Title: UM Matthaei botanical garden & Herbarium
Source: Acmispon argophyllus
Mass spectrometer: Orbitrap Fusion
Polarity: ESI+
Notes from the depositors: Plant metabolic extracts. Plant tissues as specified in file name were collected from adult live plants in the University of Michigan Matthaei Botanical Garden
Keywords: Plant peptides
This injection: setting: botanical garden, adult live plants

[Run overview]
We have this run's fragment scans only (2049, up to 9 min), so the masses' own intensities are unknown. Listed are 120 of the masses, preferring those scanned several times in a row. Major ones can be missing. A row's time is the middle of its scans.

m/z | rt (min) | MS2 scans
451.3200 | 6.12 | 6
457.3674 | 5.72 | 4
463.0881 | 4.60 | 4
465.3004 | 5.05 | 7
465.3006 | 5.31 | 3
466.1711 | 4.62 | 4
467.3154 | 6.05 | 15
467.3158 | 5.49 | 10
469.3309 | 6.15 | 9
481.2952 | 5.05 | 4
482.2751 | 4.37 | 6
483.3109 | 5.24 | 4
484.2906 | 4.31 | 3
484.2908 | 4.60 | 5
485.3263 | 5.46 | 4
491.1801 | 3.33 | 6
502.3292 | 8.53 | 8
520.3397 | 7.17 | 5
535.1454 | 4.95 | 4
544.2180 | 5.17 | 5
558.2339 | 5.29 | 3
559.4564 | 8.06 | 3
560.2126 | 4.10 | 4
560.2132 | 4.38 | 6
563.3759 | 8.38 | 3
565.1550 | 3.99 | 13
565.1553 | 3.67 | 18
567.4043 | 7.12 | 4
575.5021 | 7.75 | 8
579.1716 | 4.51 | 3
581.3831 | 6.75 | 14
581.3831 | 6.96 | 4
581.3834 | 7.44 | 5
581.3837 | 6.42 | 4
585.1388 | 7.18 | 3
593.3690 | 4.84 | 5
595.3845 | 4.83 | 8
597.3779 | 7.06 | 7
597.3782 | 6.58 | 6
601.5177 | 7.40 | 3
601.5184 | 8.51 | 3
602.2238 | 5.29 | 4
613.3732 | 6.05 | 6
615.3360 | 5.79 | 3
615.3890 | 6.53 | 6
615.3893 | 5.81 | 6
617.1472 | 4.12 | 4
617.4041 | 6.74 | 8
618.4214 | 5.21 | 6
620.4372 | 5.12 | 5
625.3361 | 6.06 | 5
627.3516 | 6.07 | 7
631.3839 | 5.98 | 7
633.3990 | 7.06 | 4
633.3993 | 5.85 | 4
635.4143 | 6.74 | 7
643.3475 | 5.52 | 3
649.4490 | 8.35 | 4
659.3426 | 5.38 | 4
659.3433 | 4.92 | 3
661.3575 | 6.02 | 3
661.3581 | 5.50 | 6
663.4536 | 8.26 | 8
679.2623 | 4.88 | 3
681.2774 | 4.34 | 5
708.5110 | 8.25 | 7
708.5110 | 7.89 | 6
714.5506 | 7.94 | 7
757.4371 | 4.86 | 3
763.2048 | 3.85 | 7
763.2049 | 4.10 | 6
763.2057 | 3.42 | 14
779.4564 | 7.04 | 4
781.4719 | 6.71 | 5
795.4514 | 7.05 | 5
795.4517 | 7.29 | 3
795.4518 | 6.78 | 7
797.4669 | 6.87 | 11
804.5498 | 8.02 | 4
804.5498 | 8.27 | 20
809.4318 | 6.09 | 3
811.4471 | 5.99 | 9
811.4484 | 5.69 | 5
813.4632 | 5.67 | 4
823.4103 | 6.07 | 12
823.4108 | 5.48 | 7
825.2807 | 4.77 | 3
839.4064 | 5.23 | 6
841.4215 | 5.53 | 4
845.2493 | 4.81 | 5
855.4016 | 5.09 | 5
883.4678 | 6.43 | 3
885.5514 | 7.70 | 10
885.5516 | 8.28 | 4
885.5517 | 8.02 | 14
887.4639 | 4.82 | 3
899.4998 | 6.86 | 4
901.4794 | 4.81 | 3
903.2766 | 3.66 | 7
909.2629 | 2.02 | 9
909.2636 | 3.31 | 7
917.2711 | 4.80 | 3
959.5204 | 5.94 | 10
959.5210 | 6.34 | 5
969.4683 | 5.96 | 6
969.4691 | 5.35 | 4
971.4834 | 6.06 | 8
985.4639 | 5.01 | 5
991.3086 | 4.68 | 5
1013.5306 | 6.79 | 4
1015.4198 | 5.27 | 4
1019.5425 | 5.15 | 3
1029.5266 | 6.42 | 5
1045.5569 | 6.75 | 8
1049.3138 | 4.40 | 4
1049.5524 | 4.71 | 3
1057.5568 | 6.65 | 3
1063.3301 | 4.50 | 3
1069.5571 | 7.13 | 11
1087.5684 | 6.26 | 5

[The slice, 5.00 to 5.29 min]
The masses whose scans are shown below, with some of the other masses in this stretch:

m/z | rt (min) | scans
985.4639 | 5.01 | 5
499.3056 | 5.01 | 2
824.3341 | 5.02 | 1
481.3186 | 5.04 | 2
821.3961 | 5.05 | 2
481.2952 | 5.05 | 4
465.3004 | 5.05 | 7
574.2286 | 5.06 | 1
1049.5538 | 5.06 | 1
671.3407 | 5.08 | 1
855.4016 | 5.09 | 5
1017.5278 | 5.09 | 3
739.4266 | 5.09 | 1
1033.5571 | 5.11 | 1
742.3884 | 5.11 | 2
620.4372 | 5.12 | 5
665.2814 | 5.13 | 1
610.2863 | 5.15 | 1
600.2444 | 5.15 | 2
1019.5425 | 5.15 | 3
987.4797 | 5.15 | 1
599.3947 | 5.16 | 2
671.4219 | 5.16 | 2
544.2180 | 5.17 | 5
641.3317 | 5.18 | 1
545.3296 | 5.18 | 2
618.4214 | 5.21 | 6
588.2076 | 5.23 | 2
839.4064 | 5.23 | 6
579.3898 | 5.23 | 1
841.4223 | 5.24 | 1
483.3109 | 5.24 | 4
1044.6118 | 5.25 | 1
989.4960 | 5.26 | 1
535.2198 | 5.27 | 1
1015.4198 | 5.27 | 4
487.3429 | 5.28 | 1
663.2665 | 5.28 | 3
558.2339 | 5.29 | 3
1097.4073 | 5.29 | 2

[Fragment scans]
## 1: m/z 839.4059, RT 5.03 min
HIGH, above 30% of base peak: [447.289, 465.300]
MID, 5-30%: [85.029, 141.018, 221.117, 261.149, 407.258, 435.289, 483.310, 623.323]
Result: C42H63O17+; most likely C42H62O17 as [M+H]+. No structure assigned.
Assigned peaks:
m/z 85.029 C4H5O2+
m/z 141.018 C6H5O4+
m/z 221.117 C13H17O3+
m/z 261.149 C16H21O3+
m/z 407.258 C27H35O3+
m/z 435.289 C29H39O3+
m/z 447.289 C30H39O3+
m/z 465.300 C30H41O4+
m/z 483.310 C30H43O5+

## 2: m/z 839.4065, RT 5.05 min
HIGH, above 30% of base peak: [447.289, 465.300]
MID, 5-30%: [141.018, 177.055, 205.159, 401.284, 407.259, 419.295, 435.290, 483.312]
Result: C42H63O17+; most likely C42H62O17 as [M+H]+. No structure assigned.
Assigned peaks:
m/z 141.018 C6H5O4+
m/z 177.055 C10H9O3+
m/z 205.159 C14H21O+
m/z 401.284 C29H37O+
m/z 407.259 C27H35O3+
m/z 419.295 C29H39O2+
m/z 435.290 C29H39O3+
m/z 447.289 C30H39O3+
m/z 465.300 C30H41O4+
m/z 483.312 C30H43O5+

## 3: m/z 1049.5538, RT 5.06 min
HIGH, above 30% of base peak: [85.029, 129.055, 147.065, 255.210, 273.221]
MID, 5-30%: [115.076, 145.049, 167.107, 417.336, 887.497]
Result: Tentatively CC(CCC1(O)OC2CC3C4CCC5CC(OC6OC(CO)C(OC7OC(CO)C(O)C(O)C7OC7OC(C)C(O)C(O)C7O)C(O)C6O)CCC5(C)C4CCC3(C)C2C1C)COC1OC(CO)C(O)C(O)C1O or a related isomer (C51H86O23, [M+H-H2O]+). Class: Steroids and steroid derivatives.
Assigned peaks:
m/z 85.029 C4H5O2+
m/z 115.076 C6H11O2+
m/z 129.055 C6H9O3+
m/z 145.049 C6H9O4+
m/z 147.065 C6H11O4+
m/z 167.107 C10H15O2+
m/z 255.210 C19H27+
m/z 273.221 C19H29O+
m/z 417.336 C27H45O3+
m/z 887.497 C45H75O17+

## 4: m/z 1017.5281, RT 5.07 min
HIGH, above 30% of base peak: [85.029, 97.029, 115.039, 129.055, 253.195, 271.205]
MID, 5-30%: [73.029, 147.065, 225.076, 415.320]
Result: Tentatively coreajaponins A, CC(CCC1(O)OC2CC3C4CC=C5CC(OC6OC(CO)C(OC7OCC(O)C(O)C7O)C(O)C6OC6OC(C)C(O)C(O)C6O)CCC5(C)C4CCC3(C)C2C1C)COC1OC(CO)C(O)C(O)C1O or a related isomer (C50H82O22, [M+H-H2O]+).
Assigned peaks:
m/z 73.029 C3H5O2+
m/z 85.029 C4H5O2+
m/z 97.029 C5H5O2+
m/z 115.039 C5H7O3+
m/z 129.055 C6H9O3+
m/z 147.065 C6H11O4+
m/z 225.076 C11H13O5+
m/z 253.195 C19H25+
m/z 271.205 C19H27O+
m/z 415.320 C27H43O3+

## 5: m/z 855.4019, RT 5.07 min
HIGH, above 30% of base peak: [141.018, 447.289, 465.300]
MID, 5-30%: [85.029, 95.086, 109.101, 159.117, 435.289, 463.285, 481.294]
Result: Ion formula probably C42H63O18+.
Assigned peaks:
m/z 85.029 C4H5O2+
m/z 95.086 C7H11+
m/z 109.101 C8H13+
m/z 141.018 C6H5O4+
m/z 159.117 C12H15+
m/z 435.289 C29H39O3+
m/z 447.289 C30H39O3+
m/z 463.285 C30H39O4+
m/z 465.300 C30H41O4+
m/z 481.294 C30H41O5+

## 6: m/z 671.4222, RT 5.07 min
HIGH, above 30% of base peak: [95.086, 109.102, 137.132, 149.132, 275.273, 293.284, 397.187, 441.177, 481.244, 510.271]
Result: Small ions: 137.132 C10H17+, 109.102 C8H13+, 95.086 C7H11+.

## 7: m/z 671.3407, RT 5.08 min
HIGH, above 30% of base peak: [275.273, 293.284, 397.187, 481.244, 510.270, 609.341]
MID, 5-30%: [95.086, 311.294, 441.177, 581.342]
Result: Formula candidates: C32H51N2O13+ 0.12. Small ions: 95.086 C7H11+.

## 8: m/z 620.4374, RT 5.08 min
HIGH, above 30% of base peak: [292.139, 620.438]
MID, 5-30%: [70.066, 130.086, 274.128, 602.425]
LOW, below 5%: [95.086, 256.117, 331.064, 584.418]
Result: Formula candidates: C32H62NO10+ 0.84. If C32H62NO10+: peaks explained: 602.425 C32H60NO9+, 292.139 C12H22NO7+, 274.128 C12H20NO6+, 130.086 C6H12NO2+, 70.066 C4H8N+.

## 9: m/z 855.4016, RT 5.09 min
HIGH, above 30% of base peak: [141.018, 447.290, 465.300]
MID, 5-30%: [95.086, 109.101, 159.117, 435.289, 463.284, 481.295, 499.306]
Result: Ion formula probably C42H63O18+.
Assigned peaks:
m/z 95.086 C7H11+
m/z 109.101 C8H13+
m/z 141.018 C6H5O4+
m/z 159.117 C12H15+
m/z 435.289 C29H39O3+
m/z 447.290 C30H39O3+
m/z 463.284 C30H39O4+
m/z 465.300 C30H41O4+
m/z 481.295 C30H41O5+
m/z 499.306 C30H43O6+

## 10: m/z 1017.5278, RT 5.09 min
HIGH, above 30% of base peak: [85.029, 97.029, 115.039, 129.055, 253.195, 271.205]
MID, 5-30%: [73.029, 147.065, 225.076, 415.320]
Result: Tentatively coreajaponins A, CC(CCC1(O)OC2CC3C4CC=C5CC(OC6OC(CO)C(OC7OCC(O)C(O)C7O)C(O)C6OC6OC(C)C(O)C(O)C6O)CCC5(C)C4CCC3(C)C2C1C)COC1OC(CO)C(O)C(O)C1O or a related isomer (C50H82O22, [M+H-H2O]+). Class: Steroids and steroid derivatives.
Assigned peaks:
m/z 73.029 C3H5O2+
m/z 85.029 C4H5O2+
m/z 97.029 C5H5O2+
m/z 115.039 C5H7O3+
m/z 129.055 C6H9O3+
m/z 147.065 C6H11O4+
m/z 225.076 C11H13O5+
m/z 253.195 C19H25+
m/z 271.205 C19H27O+
m/z 415.320 C27H43O3+

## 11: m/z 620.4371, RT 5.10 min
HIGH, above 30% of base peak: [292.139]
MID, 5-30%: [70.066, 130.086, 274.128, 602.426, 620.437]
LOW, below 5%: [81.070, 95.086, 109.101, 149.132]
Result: Level 4: C32H62NO10+.
Assigned peaks:
m/z 70.066 C4H8N+
m/z 130.086 C6H12NO2+
m/z 274.128 C12H20NO6+
m/z 292.139 C12H22NO7+
m/z 602.426 C32H60NO9+ (loss of H2O)
m/z 620.437 precursor

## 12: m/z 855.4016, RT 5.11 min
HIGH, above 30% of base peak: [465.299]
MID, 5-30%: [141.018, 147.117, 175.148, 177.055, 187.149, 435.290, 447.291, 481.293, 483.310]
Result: Ion formula probably C42H63O18+. A better scan would help confirm this.
Assigned peaks:
m/z 141.018 C6H5O4+
m/z 147.117 C11H15+
m/z 175.148 C13H19+
m/z 177.055 C10H9O3+
m/z 187.149 C14H19+
m/z 435.290 C29H39O3+
m/z 447.291 C30H39O3+
m/z 465.299 C30H41O4+
m/z 481.293 C30H41O5+
m/z 483.310 C30H43O5+

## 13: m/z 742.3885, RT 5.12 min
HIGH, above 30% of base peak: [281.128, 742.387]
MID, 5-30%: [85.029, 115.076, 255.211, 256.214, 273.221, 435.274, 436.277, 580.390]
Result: Ion formula probably C33H60NO17+. A better scan would help confirm this.

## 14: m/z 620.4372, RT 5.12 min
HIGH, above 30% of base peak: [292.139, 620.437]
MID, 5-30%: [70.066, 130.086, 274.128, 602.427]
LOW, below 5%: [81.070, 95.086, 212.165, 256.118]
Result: Formula candidates: C32H62NO10+ 0.88. If C32H62NO10+: fragments: 602.427 C32H60NO9+, 292.139 C12H22NO7+, 274.128 C12H20NO6+, 256.118 C12H18NO5+, 130.086 C6H12NO2+, 70.066 C4H8N+.

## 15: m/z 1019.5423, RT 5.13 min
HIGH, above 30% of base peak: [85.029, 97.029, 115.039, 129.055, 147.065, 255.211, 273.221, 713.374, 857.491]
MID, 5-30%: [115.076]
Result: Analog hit: Protodioscin | CC(CCC1(O)OC2CC3C4CC=C5CC(OC6OC(CO)C(OC7OC(C)C(O)C(O)C7O)C(O)C6OC6OC(C)C(O)C(O)C6O)CCC5(C)C4CCC3(C)C2C1C)COC1OC(CO)C(O)C(O)C1O | [M+H]+ | delta -30.0106 | -CH2O. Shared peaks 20, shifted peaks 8. So [M+H]+ of C50H82O21. The link is tentative.
Assigned peaks:
m/z 85.029 C4H5O2+
m/z 97.029 C5H5O2+
m/z 115.039 C5H7O3+
m/z 115.076 C6H11O2+
m/z 129.055 C6H9O3+
m/z 147.065 C6H11O4+
m/z 255.211 C19H27+
m/z 273.221 C19H29O+
m/z 713.374 C36H57O14+
m/z 857.491 C44H73O16+

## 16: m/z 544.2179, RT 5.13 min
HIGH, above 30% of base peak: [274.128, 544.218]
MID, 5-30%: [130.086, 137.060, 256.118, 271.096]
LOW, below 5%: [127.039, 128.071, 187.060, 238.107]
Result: Formula candidates: C28H34NO10+ 0.85. If C28H34NO10+: fragments: 274.128 C12H20NO6+, 271.096 C16H15O4+, 256.118 C12H18NO5+, 238.107 C12H16NO4+, 187.060 C8H11O5+, 137.060 C8H9O2+, 127.039 C6H7O3+.

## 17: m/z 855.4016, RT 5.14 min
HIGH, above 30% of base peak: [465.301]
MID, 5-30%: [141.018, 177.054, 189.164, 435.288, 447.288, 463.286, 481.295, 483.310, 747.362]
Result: Ion formula probably C42H63O18+. A better scan would help confirm this.
Assigned peaks:
m/z 141.018 C6H5O4+
m/z 177.054 C10H9O3+
m/z 189.164 C14H21+
m/z 435.288 C29H39O3+
m/z 447.288 C30H39O3+
m/z 463.286 C30H39O4+
m/z 465.301 C30H41O4+
m/z 481.295 C30H41O5+
m/z 483.310 C30H43O5+
m/z 747.362 C39H55O14+

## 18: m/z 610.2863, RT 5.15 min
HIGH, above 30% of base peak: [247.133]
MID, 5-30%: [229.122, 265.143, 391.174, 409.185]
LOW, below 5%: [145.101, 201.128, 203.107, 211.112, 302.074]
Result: C30H44NO12+; most likely C30H40O12 as [M+NH4]+. No structure assigned.
Assigned peaks:
m/z 145.101 C11H13+
m/z 201.128 C14H17O+
m/z 229.122 C15H17O2+
m/z 247.133 C15H19O3+
m/z 265.143 C15H21O4+
m/z 391.174 C21H27O7+
m/z 409.185 C21H29O8+

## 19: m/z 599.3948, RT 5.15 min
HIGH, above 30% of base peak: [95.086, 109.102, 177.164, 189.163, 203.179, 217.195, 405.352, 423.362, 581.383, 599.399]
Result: Level 3: C36H54O7 | [M+H]+ | CC(=O)OCC1(C)C(OC(C)=O)CCC2(C)CC3CCC4C(=CC(=O)C5C(C)(C)C(OC(C)=O)CCC45C)CC3(C)CC21 or isomer Alternative with the same formula: CC(=O)OCC1(C)C(OC(C)=O)CCC2(C)CC3CCC4=C(CC(=O)C5C4(C)CCC(OC(C)=O)C5(C)C)CC3(C)CC21. (Carboxylic acids and derivatives).
Assigned peaks:
m/z 95.086 C7H11+
m/z 109.102 C8H13+
m/z 177.164 C13H21+
m/z 189.163 C14H21+
m/z 203.179 C15H23+
m/z 217.195 C16H25+
m/z 405.352 C30H45+
m/z 423.362 C30H47O+
m/z 581.383 C36H53O6+ (loss of H2O)
m/z 599.399 precursor

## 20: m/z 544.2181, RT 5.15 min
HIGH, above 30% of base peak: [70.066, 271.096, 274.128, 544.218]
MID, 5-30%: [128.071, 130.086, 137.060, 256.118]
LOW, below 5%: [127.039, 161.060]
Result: Formula candidates: C28H34NO10+ 0.73. If C28H34NO10+: assigned ions: 274.128 C12H20NO6+, 271.096 C16H15O4+, 256.118 C12H18NO5+, 161.060 C10H9O2+, 137.060 C8H9O2+, 127.039 C6H7O3+.

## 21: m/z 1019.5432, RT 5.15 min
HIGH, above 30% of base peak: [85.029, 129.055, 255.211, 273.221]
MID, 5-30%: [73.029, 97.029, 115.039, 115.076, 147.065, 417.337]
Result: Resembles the [M+H]+ spectrum of Protodioscin (CC(CCC1(O)OC2CC3C4CC=C5CC(OC6OC(CO)C(OC7OC(C)C(O)C(O)C7O)C(O)C6OC6OC(C)C(O)C(O)C6O)CCC5(C)C4CCC3(C)C2C1C)COC1OC(CO)C(O)C(O)C1O, m/z 1049.5527); the precursor differs by -CH2O. (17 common, 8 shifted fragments) Formula C50H82O21, [M+H]+. Treat the relationship as a lead only.
Assigned peaks:
m/z 85.029 C4H5O2+
m/z 97.029 C5H5O2+
m/z 115.039 C5H7O3+
m/z 115.076 C6H11O2+
m/z 129.055 C6H9O3+
m/z 147.065 C6H11O4+
m/z 255.211 C19H27+
m/z 273.221 C19H29O+
m/z 417.337 C27H45O3+

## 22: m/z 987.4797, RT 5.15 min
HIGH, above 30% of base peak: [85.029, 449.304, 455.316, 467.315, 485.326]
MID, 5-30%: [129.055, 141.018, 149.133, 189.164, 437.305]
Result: C48H75O21+; most likely C48H74O21 as [M+H]+. No structure assigned.
Assigned peaks:
m/z 85.029 C4H5O2+
m/z 129.055 C6H9O3+
m/z 141.018 C6H5O4+
m/z 189.164 C14H21+
m/z 437.305 C29H41O3+
m/z 449.304 C30H41O3+
m/z 455.316 C29H43O4+
m/z 467.315 C30H43O4+
m/z 485.326 C30H45O5+

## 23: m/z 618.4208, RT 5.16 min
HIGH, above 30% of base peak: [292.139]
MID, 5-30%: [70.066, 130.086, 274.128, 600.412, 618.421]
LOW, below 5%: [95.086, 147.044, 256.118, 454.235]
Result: Formula candidates: C32H60NO10+ 0.86. Top candidate: [M+H]+ of C32H59NO10. If C32H60NO10+: assigned ions: 600.412 C32H58NO9+, 292.139 C12H22NO7+, 274.128 C12H20NO6+, 130.086 C6H12NO2+, 70.066 C4H8N+. Precursor loses H2O to 600.412.

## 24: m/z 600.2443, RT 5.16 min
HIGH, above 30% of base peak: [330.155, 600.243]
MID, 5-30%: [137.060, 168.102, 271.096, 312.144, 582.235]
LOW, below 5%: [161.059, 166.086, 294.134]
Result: Formula candidates: C31H38NO11+ 0.82; C29H39NNaO11+ 0.09. Top candidate: [M+H]+ of C31H37NO11. If C31H38NO11+: fragment formulas: 582.235 C31H36NO10+, 330.155 C15H24NO7+, 312.144 C15H22NO6+, 294.134 C15H20NO5+, 271.096 C16H15O4+, 168.102 C9H14NO2+, 166.086 C9H12NO2+, 161.059 C10H9O2+, 137.060 C8H9O2+. Precursor loses H2O to 582.235.

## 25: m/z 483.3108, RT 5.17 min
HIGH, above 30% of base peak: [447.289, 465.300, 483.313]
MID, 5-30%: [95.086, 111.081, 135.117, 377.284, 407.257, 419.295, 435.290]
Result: Composition C30H43O5+; not identified further.
Assigned peaks:
m/z 95.086 C7H11+
m/z 111.081 C7H11O+
m/z 135.117 C10H15+
m/z 377.284 C27H37O+
m/z 407.257 C27H35O3+ (loss of C3H8O2)
m/z 419.295 C29H39O2+ (loss of CH2O2 + H2O)
m/z 435.290 C29H39O3+ (loss of CH4O2)
m/z 447.289 C30H39O3+ (loss of 2 H2O)
m/z 465.300 C30H41O4+ (loss of H2O)
m/z 483.313 precursor

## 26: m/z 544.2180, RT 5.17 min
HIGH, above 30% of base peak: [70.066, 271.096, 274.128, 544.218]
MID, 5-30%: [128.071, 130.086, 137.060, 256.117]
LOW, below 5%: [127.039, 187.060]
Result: Formula candidates: C28H34NO10+ 0.75. If C28H34NO10+: fragment formulas: 274.128 C12H20NO6+, 271.096 C16H15O4+, 256.117 C12H18NO5+, 187.060 C8H11O5+, 137.060 C8H9O2+, 127.039 C6H7O3+.

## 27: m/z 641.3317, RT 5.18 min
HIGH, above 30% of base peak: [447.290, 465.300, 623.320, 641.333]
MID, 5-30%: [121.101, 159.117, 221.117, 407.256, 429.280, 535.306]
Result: Ion formula probably C36H49O10+.
Assigned peaks:
m/z 121.101 C9H13+
m/z 159.117 C12H15+
m/z 221.117 C13H17O3+
m/z 429.280 C30H37O2+
m/z 447.290 C30H39O3+
m/z 465.300 C30H41O4+
m/z 535.306 C33H43O6+
m/z 623.320 C36H47O9+ (loss of H2O)
m/z 641.333 precursor

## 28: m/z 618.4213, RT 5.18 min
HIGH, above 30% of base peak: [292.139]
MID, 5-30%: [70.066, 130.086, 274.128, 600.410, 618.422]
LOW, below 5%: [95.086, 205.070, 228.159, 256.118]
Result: Formula candidates: C32H60NO10+ 0.90. Top candidate: [M+H]+ of C32H59NO10. If C32H60NO10+: peaks explained: 600.410 C32H58NO9+, 292.139 C12H22NO7+, 274.128 C12H20NO6+, 130.086 C6H12NO2+, 70.066 C4H8N+. Precursor loses H2O to 600.410.

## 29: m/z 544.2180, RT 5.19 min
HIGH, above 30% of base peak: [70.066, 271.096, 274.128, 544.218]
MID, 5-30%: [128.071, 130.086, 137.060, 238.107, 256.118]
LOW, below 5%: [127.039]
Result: Formula candidates: C28H34NO10+ 0.75. If C28H34NO10+: peaks explained: 274.128 C12H20NO6+, 271.096 C16H15O4+, 256.118 C12H18NO5+, 238.107 C12H16NO4+, 137.060 C8H9O2+, 127.039 C6H7O3+.

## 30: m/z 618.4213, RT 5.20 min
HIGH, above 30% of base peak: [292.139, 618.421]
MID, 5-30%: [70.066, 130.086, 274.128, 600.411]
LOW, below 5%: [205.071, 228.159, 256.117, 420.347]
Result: Formula candidates: C32H60NO10+ 0.89. If C32H60NO10+: fragment formulas: 600.411 C32H58NO9+, 292.139 C12H22NO7+, 274.128 C12H20NO6+, 130.086 C6H12NO2+, 70.066 C4H8N+.

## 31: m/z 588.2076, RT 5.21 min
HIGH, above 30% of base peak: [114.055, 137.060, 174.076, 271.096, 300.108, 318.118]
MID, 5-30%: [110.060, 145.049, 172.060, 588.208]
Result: Ion formula probably C29H34NO12+. A better scan would help confirm this.
Assigned peaks:
m/z 137.060 C8H9O2+
m/z 145.049 C6H9O4+
m/z 172.060 C7H10NO4+
m/z 174.076 C7H12NO4+
m/z 271.096 C16H15O4+
m/z 300.108 C13H18NO7+
m/z 318.118 C13H20NO8+
m/z 588.208 precursor

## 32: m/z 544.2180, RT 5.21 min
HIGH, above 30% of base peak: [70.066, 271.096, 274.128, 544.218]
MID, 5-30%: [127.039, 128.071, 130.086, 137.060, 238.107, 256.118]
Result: Formula candidates: C28H34NO10+ 0.80. If C28H34NO10+: fragment formulas: 274.128 C12H20NO6+, 271.096 C16H15O4+, 256.118 C12H18NO5+, 238.107 C12H16NO4+, 137.060 C8H9O2+, 127.039 C6H7O3+.

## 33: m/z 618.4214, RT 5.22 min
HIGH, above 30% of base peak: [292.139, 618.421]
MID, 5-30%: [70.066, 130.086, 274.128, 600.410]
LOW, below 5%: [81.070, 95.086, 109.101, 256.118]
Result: Formula candidates: C32H60NO10+ 0.85. If C32H60NO10+: peaks explained: 600.410 C32H58NO9+, 292.139 C12H22NO7+, 274.128 C12H20NO6+, 130.086 C6H12NO2+, 70.066 C4H8N+.

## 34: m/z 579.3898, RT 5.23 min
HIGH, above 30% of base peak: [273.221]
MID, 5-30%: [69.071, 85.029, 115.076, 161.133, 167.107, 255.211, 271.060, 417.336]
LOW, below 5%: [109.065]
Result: Likely Timosaponin a1, CC1CCC2(OC1)OC1CC3C4CCC5CC(OC6OC(CO)C(O)C(O)C6O)CCC5(C)C4CCC3(C)C1C2C or a close isomer (C33H54O8, [M+H]+).
Chance of each structure:
Timosaponin a1, CC1CCC2(OC1)OC1CC3C4CCC5CC(OC6OC(CO)C(O)C(O)C6O)CCC5(C)C4CCC3(C)C1C2C as [M+H]+ (0.50)
Asparagoside B, CC(CCC1(O)OC2CC3C4CCC5CC(O)CCC5(C)C4CCC3(C)C2C1C)COC1OC(CO)C(O)C(O)C1O as [M+H-H2O]+ (0.05)
CC1CCC2(OC1)OC1CC3C4CCC5CC(OC(O)C(O)=C(O)C(O)CCO)CCC5(C)C4CCC3(C)C1C2C as [M+H]+ (0.03)
none of these (0.42)
Assigned peaks:
m/z 69.071 C5H9+
m/z 85.029 C4H5O2+
m/z 115.076 C6H11O2+
m/z 161.133 C12H17+
m/z 167.107 C10H15O2+
m/z 255.211 C19H27+
m/z 271.060 C15H11O5+
m/z 273.221 C19H29O+
m/z 417.336 C27H45O3+

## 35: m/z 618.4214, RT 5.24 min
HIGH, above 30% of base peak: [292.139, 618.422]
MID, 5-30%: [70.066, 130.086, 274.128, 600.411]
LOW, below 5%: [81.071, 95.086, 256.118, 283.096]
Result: Formula candidates: C32H60NO10+ 0.85. If C32H60NO10+: assigned product ions: 600.411 C32H58NO9+, 292.139 C12H22NO7+, 274.128 C12H20NO6+, 130.086 C6H12NO2+, 70.066 C4H8N+.

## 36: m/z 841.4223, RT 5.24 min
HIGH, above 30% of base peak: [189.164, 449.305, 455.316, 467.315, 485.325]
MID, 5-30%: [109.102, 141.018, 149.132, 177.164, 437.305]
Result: Ion formula probably C42H65O17+.
Assigned peaks:
m/z 109.102 C8H13+
m/z 141.018 C6H5O4+
m/z 177.164 C13H21+
m/z 189.164 C14H21+
m/z 437.305 C29H41O3+
m/z 449.305 C30H41O3+
m/z 455.316 C29H43O4+
m/z 467.315 C30H43O4+
m/z 485.325 C30H45O5+

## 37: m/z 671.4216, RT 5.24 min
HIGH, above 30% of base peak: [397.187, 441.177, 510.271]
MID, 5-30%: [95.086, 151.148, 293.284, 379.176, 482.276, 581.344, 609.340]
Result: Composition C32H63O14+; not identified further. A better scan would help confirm this. Some main peaks are unassigned, so the spectrum may be mixed.

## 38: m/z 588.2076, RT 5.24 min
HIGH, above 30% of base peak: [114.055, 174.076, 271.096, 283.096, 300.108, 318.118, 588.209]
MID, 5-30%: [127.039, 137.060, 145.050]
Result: Ion formula probably C29H34NO12+. A better scan would help confirm this.
Assigned peaks:
m/z 127.039 C6H7O3+
m/z 137.060 C8H9O2+
m/z 145.050 C6H9O4+
m/z 174.076 C7H12NO4+
m/z 271.096 C16H15O4+
m/z 283.096 C17H15O4+
m/z 300.108 C13H18NO7+
m/z 318.118 C13H20NO8+
m/z 588.209 precursor

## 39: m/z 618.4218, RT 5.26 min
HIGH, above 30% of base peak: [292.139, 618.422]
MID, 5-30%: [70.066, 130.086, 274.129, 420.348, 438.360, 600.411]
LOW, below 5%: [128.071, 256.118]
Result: Formula candidates: C32H60NO10+ 0.88. If C32H60NO10+: assigned product ions: 600.411 C32H58NO9+, 438.360 C26H48NO4+, 420.348 C26H46NO3+, 292.139 C12H22NO7+, 274.129 C12H20NO6+, 256.118 C12H18NO5+, 130.086 C6H12NO2+, 70.066 C4H8N+.

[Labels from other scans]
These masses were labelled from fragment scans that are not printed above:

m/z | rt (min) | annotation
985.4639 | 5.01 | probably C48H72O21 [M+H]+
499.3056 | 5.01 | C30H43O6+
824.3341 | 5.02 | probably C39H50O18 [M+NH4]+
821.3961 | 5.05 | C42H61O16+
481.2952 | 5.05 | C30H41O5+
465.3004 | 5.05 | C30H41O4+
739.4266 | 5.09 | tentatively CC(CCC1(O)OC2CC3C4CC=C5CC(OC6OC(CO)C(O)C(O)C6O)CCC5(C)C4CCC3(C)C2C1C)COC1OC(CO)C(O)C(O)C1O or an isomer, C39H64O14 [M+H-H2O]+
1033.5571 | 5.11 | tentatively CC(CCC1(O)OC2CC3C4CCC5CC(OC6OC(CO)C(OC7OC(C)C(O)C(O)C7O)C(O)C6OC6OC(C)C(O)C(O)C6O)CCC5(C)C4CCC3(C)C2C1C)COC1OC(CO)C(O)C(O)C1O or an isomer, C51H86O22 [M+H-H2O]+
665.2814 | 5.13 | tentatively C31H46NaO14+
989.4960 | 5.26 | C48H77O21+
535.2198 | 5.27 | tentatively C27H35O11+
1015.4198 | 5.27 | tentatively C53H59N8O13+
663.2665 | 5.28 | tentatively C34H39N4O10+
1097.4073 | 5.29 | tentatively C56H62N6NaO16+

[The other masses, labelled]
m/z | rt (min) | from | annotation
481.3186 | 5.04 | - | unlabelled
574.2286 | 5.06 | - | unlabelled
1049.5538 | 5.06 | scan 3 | tentatively CC(CCC1(O)OC2CC3C4CCC5CC(OC6OC(CO)C(OC7OC(CO)C(O)C(O)C7OC7OC(C)C(O)C(O)C7O)C(O)C6O)CCC5(C)C4CCC3(C)C2C1C)COC1OC(CO)C(O)C(O)C1O or an isomer, C51H86O23 [M+H-H2O]+
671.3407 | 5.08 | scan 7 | unlabelled
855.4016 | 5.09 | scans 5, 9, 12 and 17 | tentatively C42H63O18+
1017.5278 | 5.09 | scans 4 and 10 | tentatively coreajaponins A or an isomer, C50H82O22 [M+H-H2O]+
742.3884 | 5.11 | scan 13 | tentatively C33H60NO17+
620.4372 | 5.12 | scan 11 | C32H62NO10+
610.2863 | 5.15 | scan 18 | probably C30H40O12 [M+NH4]+
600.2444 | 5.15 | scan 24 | unlabelled
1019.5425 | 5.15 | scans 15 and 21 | probably C50H82O21 [M+H]+
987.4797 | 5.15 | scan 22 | probably C48H74O21 [M+H]+
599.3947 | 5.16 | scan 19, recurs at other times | tentatively CC(=O)OCC1(C)C(OC(C)=O)CCC2(C)CC3CCC4C(=CC(=O)C5C(C)(C)C(OC(C)=O)CCC45C)CC3(C)CC21 or an isomer, C36H54O7 [M+H]+ (perhaps background, or a peak's tail)
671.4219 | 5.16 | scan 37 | probably C32H63O14+ (the spectrum may be mixed)
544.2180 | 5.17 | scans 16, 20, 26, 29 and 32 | unlabelled
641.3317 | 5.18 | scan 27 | tentatively C36H49O10+
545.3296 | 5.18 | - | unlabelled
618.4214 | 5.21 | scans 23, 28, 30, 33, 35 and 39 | unlabelled
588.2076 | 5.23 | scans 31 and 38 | tentatively C29H34NO12+
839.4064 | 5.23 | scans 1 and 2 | probably C42H62O17 [M+H]+
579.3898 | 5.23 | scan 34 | likely Timosaponin a1 or an isomer, C33H54O8 [M+H]+
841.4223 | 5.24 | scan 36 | tentatively C42H65O17+
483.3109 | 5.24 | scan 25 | C30H43O5+
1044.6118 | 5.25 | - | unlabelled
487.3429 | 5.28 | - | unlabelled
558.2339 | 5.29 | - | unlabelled